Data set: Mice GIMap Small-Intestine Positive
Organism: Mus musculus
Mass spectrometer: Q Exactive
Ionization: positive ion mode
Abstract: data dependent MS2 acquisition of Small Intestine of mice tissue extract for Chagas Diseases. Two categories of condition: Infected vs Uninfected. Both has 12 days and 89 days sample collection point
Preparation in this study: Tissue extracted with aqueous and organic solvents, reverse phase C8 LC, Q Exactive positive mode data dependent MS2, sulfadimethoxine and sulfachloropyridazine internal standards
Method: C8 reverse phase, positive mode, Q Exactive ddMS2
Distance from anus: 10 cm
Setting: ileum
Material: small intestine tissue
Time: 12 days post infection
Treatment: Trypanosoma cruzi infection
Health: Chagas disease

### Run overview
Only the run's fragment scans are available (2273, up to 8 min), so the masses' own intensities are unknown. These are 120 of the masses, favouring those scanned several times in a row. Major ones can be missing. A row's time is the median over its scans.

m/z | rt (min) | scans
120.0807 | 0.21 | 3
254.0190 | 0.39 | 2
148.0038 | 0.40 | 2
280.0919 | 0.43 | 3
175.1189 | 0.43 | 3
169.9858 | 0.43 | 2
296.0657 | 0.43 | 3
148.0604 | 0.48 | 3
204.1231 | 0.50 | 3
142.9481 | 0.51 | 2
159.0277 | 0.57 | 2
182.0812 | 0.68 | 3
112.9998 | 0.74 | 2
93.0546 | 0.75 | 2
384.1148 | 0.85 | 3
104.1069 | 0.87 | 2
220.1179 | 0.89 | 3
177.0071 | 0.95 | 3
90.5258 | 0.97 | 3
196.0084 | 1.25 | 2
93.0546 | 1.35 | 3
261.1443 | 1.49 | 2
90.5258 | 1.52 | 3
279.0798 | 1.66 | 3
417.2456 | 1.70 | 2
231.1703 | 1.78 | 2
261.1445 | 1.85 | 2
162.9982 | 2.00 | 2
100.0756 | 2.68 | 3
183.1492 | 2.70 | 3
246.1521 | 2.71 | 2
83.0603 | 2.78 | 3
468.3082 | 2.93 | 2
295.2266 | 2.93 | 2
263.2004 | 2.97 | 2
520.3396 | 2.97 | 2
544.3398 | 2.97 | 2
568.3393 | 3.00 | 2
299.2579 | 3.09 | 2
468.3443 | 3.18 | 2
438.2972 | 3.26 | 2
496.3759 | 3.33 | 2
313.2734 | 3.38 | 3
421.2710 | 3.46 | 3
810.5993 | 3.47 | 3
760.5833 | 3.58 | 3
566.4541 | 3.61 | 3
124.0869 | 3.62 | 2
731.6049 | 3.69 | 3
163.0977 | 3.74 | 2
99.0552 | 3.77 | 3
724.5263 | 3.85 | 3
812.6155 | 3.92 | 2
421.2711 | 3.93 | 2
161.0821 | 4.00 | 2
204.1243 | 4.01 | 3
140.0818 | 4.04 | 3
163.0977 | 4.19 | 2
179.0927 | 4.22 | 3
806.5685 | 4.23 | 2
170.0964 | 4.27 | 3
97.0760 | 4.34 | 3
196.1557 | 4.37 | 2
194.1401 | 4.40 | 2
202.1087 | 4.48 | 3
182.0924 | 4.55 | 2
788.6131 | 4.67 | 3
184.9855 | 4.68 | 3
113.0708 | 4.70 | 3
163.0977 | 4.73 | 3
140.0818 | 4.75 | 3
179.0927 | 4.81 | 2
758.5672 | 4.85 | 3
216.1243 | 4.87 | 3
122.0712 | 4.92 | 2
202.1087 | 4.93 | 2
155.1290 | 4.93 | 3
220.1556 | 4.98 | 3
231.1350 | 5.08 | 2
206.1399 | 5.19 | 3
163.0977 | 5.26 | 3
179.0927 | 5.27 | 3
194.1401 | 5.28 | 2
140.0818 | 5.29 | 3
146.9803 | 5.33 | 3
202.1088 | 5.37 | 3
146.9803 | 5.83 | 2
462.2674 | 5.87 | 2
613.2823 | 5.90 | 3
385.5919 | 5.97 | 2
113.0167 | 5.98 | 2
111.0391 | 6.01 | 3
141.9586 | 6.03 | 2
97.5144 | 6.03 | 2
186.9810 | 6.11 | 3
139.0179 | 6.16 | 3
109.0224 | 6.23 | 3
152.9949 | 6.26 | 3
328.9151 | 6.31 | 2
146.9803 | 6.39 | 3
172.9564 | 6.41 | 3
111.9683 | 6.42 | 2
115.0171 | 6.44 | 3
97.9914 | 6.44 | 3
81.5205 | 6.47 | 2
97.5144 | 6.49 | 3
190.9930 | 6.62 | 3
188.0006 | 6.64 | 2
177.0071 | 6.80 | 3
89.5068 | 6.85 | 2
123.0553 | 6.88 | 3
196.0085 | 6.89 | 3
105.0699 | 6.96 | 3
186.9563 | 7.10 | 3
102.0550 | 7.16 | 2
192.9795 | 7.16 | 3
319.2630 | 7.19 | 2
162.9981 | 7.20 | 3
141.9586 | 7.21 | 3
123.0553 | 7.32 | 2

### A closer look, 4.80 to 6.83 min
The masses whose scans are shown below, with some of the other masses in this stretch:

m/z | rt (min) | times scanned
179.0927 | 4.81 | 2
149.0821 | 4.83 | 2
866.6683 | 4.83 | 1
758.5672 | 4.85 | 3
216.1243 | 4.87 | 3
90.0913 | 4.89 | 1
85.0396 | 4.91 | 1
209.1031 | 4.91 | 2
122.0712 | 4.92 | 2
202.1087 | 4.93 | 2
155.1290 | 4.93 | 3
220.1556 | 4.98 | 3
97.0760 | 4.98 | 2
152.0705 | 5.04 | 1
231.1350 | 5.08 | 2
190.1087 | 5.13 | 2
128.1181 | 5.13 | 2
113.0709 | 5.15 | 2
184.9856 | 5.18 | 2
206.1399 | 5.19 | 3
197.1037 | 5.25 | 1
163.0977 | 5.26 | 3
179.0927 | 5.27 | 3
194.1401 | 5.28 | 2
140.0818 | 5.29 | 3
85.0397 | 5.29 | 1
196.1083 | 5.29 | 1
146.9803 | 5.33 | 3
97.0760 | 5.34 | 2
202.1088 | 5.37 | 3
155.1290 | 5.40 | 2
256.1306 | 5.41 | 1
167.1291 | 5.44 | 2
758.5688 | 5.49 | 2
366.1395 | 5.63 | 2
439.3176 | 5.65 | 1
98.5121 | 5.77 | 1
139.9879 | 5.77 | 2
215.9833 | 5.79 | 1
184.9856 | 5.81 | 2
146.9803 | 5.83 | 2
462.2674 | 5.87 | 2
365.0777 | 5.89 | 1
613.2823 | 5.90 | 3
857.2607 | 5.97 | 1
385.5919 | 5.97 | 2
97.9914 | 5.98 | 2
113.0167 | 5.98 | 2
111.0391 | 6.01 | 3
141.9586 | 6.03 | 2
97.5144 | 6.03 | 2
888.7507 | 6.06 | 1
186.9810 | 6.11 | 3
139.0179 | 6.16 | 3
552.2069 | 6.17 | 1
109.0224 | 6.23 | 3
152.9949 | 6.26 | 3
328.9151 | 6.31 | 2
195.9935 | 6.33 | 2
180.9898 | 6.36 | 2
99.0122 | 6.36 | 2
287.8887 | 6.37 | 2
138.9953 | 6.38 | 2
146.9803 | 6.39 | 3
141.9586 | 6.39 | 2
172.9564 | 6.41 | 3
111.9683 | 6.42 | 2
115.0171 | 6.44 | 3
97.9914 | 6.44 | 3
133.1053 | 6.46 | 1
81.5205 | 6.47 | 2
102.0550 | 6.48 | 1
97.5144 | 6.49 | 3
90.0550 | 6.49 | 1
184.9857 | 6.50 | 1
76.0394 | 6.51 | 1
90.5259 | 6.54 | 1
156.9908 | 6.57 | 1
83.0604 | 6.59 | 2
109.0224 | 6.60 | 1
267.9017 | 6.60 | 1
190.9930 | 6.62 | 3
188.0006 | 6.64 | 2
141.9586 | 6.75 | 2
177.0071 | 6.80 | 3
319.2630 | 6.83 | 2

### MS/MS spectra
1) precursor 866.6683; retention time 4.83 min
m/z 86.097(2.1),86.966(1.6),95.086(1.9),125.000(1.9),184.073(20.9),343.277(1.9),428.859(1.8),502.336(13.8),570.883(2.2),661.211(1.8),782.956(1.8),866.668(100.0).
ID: By mass alone: 95.086 C7H11+, 86.097 C5H12N+.

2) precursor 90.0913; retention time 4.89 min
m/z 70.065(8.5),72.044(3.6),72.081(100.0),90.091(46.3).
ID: Tentatively Dimethylethanolamine, CN(C)CCO or a related isomer (C4H11NO, [M+H]+). Likely class: Organonitrogen compounds.
Peaks: m/z 90.091 precursor; m/z 72.081 C4H10N+ (H2O lost)
Possible structures for C4H11NO [M+H]+ (probability): Dimethylethanolamine, CN(C)CCO: 0.47; other: 0.53

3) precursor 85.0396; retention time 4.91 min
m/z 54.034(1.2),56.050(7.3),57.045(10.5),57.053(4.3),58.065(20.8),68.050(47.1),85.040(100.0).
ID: Likely formula C3H4N2O ([M+H]+, ion C3H5N2O+).

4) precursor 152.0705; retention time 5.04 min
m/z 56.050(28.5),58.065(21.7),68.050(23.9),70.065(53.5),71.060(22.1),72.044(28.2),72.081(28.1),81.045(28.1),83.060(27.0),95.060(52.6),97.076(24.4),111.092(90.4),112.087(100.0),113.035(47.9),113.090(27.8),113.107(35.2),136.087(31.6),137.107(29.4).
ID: By mass alone: 95.060 C5H7N2+, 83.060 C4H7N2+, 81.045 C4H5N2+, 72.081 C4H10N+, 72.044 C3H6NO+, 71.060 C3H7N2+, 70.065 C4H8N+, 68.050 C4H6N+, 58.065 C3H8N+, 56.050 C3H6N+. Possible markers: 70.065 (proline immonium).

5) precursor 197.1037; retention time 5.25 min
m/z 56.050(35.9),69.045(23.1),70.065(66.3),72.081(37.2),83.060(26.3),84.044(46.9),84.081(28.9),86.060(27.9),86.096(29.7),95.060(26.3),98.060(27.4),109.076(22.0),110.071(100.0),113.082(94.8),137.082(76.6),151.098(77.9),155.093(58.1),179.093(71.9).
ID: Best ion formula, uncertain: C8H13N4O2+.
Peaks: m/z 179.093 C8H11N4O+ (H2O lost); m/z 155.093 C6H11N4O+ (C2H2O lost); m/z 151.098 C7H11N4+ (CH2O2 lost); m/z 137.082 C6H9N4+ (C2H4O2 lost); m/z 113.082 C4H9N4+ (C4H4O2 lost); m/z 110.071 C5H8N3+ (C3H5NO2 lost); m/z 109.076 C6H9N2+ (C2H4N2O2 lost); m/z 98.060 C5H8NO+ (C3H5N3O lost); m/z 95.060 C5H7N2+ (C3H6N2O2 lost); m/z 86.096 C5H12N+ (C3HN3O2 lost); m/z 86.060 C4H8NO+ (C4H5N3O lost); m/z 84.081 C5H10N+ (C3H3N3O2 lost); m/z 84.044 C4H6NO+ (C4H7N3O lost); m/z 83.060 C4H7N2+ (C4H6N2O2 lost); m/z 72.081 C4H10N+ (C4H3N3O2 lost); m/z 70.065 C4H8N+ (C4H5N3O2 lost); m/z 69.045 C3H5N2+ (C5H8N2O2 lost); m/z 56.050 C3H6N+ (C5H7N3O2 lost)

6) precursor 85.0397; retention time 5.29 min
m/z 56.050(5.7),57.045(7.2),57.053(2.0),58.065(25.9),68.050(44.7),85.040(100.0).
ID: Likely formula C3H4N2O ([M+H]+, ion C3H5N2O+).

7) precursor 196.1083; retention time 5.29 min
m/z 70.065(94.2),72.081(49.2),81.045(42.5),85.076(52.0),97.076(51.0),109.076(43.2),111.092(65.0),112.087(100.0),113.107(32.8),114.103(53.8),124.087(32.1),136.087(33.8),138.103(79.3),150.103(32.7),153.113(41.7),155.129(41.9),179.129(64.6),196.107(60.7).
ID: [M+H]+ of C9H13N3O2; best candidate, uncertain: 1-(1H-imidazol-5-ylmethyl)pyrrolidine-2-carboxylic acid, O=C(O)C1CCCN1Cc1cnc[nH]1.
Peaks: m/z 196.107 precursor; m/z 150.103 C8H12N3+ (CH2O2 lost); m/z 138.103 C7H12N3+ (C2H2O2 lost); m/z 136.087 C7H10N3+ (C2H4O2 lost); m/z 124.087 C6H10N3+ (C3H4O2 lost); m/z 114.103 C5H12N3+ (C4H2O2 lost); m/z 113.107 C6H13N2+ (C3HNO2 lost); m/z 112.087 C5H10N3+ (C4H4O2 lost); m/z 111.092 C6H11N2+ (C3H3NO2 lost); m/z 109.076 C6H9N2+ (C3H5NO2 lost); m/z 97.076 C5H9N2+ (C4H5NO2 lost); m/z 85.076 C4H9N2+ (C5H5NO2 lost); m/z 81.045 C4H5N2+ (C5H9NO2 lost); m/z 72.081 C4H10N+ (C5H4N2O2 lost); m/z 70.065 C4H8N+ (C5H6N2O2 lost)
Possible structures for C9H13N3O2 [M+H]+ (probability): 1-(1H-imidazol-5-ylmethyl)pyrrolidine-2-carboxylic acid, O=C(O)C1CCCN1Cc1cnc[nH]1: 0.58; 3-(1H-imidazol-5-yl)-2-(prop-2-enylamino)propanoic acid, C=CCNC(Cc1cnc[nH]1)C(=O)O: 0.05; other: 0.37

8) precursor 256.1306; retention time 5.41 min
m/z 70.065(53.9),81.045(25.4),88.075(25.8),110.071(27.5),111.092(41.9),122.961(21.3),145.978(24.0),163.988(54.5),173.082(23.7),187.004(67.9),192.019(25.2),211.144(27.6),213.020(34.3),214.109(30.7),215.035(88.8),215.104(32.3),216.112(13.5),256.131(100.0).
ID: Best ion formula, uncertain: C12H14N7+. This ion alone may not settle the call.

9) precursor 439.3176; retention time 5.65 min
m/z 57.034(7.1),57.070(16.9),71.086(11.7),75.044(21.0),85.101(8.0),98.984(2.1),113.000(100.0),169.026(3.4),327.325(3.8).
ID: Tentatively mLPA(O-18:0), CCCCCCCCCCCCCCCCCCOCC(O)COP(=O)(O)OC or a related isomer (C22H47O6P, [M+H]+). Likely class: Glycerophospholipids.
Peaks: m/z 113.000 CH6O4P+; m/z 85.101 C6H13+; m/z 75.044 C3H7O2+; m/z 71.086 C5H11+; m/z 57.070 C4H9+; m/z 57.034 C3H5O+

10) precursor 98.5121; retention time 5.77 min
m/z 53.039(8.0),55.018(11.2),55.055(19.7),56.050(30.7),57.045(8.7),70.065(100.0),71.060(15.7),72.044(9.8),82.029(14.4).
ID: No confident match or formula.

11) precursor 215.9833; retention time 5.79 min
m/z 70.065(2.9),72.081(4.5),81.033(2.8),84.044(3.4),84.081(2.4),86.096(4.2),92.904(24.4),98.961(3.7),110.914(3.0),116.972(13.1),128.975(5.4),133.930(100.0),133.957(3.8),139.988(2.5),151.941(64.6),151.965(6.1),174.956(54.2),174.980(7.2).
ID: Reads as inorganic or metal-containing ion.

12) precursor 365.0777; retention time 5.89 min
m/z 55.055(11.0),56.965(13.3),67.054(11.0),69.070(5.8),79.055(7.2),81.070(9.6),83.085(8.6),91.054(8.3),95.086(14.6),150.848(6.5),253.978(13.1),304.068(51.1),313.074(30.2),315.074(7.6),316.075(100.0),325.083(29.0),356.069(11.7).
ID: By mass alone: 95.086 C7H11+, 91.054 C7H7+, 83.085 C6H11+, 81.070 C6H9+, 79.055 C6H7+, 69.070 C5H9+, 67.054 C5H7+, 55.055 C4H7+.

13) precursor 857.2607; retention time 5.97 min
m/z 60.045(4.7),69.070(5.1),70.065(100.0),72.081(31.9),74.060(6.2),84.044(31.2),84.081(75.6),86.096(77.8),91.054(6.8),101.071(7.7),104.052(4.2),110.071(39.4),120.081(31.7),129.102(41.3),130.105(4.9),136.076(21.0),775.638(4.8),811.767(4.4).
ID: By mass alone: 136.076 C8H10NO+, 129.102 C6H13N2O+, 120.081 C8H10N+, 110.071 C5H8N3+, 101.071 C4H9N2O+, 91.054 C7H7+, 86.096 C5H12N+, 84.081 C5H10N+, 84.044 C4H6NO+, 74.060 C3H8NO+, 72.081 C4H10N+, 70.065 C4H8N+, 69.070 C5H9+. Possible markers: 136.076 (tyrosine immonium), 120.081 (phenylalanine immonium), 110.071 (histidine immonium).

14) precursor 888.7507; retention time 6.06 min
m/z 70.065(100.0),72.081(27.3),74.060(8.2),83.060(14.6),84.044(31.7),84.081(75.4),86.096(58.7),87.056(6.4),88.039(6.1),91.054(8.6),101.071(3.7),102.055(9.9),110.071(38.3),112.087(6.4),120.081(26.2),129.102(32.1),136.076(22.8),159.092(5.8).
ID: By mass alone: 159.092 C10H11N2+, 136.076 C8H10NO+, 129.102 C6H13N2O+, 120.081 C8H10N+, 112.087 C5H10N3+, 110.071 C5H8N3+, 102.055 C4H8NO2+, 91.054 C7H7+, 88.039 C3H6NO2+, 87.056 C3H7N2O+, 86.096 C5H12N+, 84.081 C5H10N+, 84.044 C4H6NO+, 83.060 C4H7N2+, 74.060 C3H8NO+, 72.081 C4H10N+, 70.065 C4H8N+. Possible markers: 136.076 (tyrosine immonium), 120.081 (phenylalanine immonium), 110.071 (histidine immonium).

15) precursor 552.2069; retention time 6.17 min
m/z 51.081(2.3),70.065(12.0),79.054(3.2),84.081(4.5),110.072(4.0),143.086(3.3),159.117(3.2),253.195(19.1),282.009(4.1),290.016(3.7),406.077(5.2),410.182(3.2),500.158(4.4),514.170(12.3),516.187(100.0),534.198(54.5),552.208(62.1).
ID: Precursor loses H2O to 534.198, 2 H2O to 516.187. By mass alone: 70.065 C4H8N+.

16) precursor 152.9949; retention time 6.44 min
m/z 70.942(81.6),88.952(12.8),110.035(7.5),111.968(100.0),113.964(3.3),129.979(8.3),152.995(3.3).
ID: Reads as inorganic or metal-containing ion. This scan alone may not settle the call.

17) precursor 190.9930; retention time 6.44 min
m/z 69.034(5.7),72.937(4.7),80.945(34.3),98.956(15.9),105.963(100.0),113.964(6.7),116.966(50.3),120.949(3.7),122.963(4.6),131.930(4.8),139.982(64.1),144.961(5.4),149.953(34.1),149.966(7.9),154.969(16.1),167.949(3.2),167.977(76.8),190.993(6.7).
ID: Reads as inorganic or metal-containing ion.

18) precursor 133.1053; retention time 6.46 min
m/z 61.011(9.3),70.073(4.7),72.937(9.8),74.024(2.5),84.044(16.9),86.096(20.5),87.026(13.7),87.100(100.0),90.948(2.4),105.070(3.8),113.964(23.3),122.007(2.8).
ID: Precursor loses CH2O2 to 87.100.

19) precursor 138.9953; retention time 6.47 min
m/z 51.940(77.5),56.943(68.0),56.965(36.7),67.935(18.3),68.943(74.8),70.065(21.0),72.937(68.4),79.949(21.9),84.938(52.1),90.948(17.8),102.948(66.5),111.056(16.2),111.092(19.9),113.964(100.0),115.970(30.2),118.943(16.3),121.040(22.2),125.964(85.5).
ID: Reads as inorganic or metal-containing ion.

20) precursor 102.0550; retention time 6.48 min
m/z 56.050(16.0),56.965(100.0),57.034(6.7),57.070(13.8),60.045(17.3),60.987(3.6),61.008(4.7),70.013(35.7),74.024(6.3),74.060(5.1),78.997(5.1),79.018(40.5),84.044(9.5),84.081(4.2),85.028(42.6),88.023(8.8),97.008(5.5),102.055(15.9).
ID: Best ion formula, uncertain: C4H8NO2+. Possibly formed in the source. Some main peaks are unassigned, so the spectrum may be mixed.

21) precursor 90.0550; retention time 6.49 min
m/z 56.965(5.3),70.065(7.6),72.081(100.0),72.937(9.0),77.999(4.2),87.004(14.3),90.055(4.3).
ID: Composition C3H8NO2+; not identified further. Some main peaks are unassigned, so the spectrum may be mixed.

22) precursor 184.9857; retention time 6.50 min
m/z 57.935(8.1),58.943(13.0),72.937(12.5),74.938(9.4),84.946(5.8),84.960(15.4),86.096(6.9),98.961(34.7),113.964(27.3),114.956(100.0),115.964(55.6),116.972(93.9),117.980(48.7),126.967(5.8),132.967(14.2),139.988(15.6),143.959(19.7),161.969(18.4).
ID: Reads as inorganic or metal-containing ion.

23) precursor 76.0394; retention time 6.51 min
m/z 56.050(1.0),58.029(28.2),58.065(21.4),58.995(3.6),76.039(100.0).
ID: Likely formula C2H5NO2 ([M+H]+, ion C2H6NO2+). Likely class: Carboxylic acids and derivatives.
Peaks: m/z 76.039 precursor; m/z 58.029 C2H4NO+ (H2O lost)
Possible structures for C2H5NO2 [M+H]+ (probability): Glycine, NCC(=O)O: 0.39; 2-hydroxyacetamide, NC(=O)CO: 0.03; other: 0.58

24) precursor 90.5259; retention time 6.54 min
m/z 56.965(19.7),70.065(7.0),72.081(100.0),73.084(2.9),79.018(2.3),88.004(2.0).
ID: No confident match or formula.

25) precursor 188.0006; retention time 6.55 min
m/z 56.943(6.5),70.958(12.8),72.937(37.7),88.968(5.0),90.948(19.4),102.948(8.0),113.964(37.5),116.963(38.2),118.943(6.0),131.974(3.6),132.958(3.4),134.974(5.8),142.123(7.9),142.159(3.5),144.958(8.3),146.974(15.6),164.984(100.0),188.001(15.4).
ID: Reads as inorganic or metal-containing ion.

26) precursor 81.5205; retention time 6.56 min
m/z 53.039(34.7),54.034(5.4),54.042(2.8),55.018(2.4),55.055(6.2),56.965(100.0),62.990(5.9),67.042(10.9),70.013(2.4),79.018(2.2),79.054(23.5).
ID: Unknown.

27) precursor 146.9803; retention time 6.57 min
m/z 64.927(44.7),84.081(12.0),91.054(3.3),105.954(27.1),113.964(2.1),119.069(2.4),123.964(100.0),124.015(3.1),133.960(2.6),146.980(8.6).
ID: Reads as inorganic or metal-containing ion. This scan alone may not settle the call.

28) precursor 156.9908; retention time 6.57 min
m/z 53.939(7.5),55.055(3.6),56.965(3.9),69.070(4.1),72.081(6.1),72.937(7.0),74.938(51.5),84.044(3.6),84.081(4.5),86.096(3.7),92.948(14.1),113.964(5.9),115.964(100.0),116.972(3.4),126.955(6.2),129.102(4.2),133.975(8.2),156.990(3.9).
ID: Reads as inorganic or metal-containing ion.

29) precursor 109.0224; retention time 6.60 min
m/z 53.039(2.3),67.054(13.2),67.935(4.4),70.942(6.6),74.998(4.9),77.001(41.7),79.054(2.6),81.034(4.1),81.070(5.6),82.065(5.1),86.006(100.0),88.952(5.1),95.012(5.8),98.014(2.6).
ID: Unassigned.

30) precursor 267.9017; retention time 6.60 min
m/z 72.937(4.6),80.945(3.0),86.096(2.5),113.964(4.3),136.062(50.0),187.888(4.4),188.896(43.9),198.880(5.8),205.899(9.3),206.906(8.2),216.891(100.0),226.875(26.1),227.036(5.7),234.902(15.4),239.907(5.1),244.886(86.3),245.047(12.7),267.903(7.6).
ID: Reads as inorganic or metal-containing ion.

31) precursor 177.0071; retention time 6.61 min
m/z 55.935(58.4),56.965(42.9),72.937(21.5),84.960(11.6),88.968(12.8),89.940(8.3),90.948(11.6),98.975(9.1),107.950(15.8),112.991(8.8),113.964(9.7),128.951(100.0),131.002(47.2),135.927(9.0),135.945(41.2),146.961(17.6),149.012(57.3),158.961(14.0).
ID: Reads as inorganic or metal-containing ion.

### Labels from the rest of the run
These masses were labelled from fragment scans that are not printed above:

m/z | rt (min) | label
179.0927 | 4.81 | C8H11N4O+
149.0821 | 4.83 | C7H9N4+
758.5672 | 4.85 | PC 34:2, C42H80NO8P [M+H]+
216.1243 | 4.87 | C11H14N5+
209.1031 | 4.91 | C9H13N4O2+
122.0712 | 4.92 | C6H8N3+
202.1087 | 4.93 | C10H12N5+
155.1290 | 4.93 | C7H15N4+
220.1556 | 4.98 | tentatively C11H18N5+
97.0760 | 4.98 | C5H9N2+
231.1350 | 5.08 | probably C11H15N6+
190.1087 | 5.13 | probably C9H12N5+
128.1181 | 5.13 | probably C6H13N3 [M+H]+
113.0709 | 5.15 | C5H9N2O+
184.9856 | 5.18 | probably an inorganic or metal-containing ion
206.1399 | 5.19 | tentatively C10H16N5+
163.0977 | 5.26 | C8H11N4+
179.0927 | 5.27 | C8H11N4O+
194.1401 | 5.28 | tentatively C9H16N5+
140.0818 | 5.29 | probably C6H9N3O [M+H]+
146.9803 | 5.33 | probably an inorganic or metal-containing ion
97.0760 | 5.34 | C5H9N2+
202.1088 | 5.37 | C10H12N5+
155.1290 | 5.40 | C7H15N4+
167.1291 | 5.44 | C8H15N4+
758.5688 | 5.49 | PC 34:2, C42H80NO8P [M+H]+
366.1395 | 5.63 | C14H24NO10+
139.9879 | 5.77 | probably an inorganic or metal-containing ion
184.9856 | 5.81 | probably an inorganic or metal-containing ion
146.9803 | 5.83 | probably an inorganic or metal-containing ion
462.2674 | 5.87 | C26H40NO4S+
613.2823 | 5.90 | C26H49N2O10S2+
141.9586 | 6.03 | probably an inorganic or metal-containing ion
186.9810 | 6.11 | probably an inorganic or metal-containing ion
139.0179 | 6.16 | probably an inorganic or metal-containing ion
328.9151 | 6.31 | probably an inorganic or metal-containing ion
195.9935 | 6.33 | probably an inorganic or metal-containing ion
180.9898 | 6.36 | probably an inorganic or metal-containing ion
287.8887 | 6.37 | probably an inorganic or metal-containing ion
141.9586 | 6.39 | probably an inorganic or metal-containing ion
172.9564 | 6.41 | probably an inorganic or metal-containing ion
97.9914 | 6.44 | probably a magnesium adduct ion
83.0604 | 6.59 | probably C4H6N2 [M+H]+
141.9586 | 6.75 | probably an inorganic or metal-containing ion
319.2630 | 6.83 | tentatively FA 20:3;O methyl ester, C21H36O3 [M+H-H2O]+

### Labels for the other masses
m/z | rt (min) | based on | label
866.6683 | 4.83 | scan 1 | unlabelled
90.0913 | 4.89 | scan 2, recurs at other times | tentatively Dimethylethanolamine or an isomer, C4H11NO [M+H]+ (perhaps background, or a peak's tail)
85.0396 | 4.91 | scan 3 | probably C3H4N2O [M+H]+
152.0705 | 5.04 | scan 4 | unlabelled
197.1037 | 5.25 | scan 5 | tentatively C8H13N4O2+
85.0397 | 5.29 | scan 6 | probably C3H4N2O [M+H]+
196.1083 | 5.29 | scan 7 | tentatively 1-(1H-imidazol-5-ylmethyl)pyrrolidine-2-carboxylic acid, C9H13N3O2 [M+H]+
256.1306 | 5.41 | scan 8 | tentatively C12H14N7+
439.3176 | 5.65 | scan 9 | tentatively mLPA(O-18:0) or an isomer, C22H47O6P [M+H]+
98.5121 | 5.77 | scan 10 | unlabelled
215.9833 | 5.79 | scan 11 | probably an inorganic or metal-containing ion
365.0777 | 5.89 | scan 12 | unlabelled
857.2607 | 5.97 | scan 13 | unlabelled
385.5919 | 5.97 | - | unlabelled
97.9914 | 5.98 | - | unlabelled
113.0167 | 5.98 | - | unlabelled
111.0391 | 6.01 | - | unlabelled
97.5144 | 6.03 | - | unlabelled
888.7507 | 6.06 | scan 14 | unlabelled
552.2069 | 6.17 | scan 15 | unlabelled
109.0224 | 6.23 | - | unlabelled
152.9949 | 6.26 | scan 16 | probably an inorganic or metal-containing ion
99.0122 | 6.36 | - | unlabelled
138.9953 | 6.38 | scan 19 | probably an inorganic or metal-containing ion
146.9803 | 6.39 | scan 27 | probably an inorganic or metal-containing ion
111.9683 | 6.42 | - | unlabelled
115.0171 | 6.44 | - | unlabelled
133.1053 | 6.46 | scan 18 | unlabelled
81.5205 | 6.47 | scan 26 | unlabelled
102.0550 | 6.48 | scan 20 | tentatively C4H8NO2+ (the spectrum may be mixed)
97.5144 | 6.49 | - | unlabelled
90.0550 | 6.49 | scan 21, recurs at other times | probably C3H8NO2+ (the spectrum may be mixed) (perhaps background, or a peak's tail)
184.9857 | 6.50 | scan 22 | probably an inorganic or metal-containing ion
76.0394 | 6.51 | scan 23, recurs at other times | probably C2H5NO2 [M+H]+ (perhaps background, or a peak's tail)
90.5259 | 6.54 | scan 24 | unlabelled
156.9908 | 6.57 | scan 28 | probably an inorganic or metal-containing ion
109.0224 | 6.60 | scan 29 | unlabelled
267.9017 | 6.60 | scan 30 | probably an inorganic or metal-containing ion
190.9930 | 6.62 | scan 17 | probably an inorganic or metal-containing ion
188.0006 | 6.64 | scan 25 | probably an inorganic or metal-containing ion
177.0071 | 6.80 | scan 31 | probably an inorganic or metal-containing ion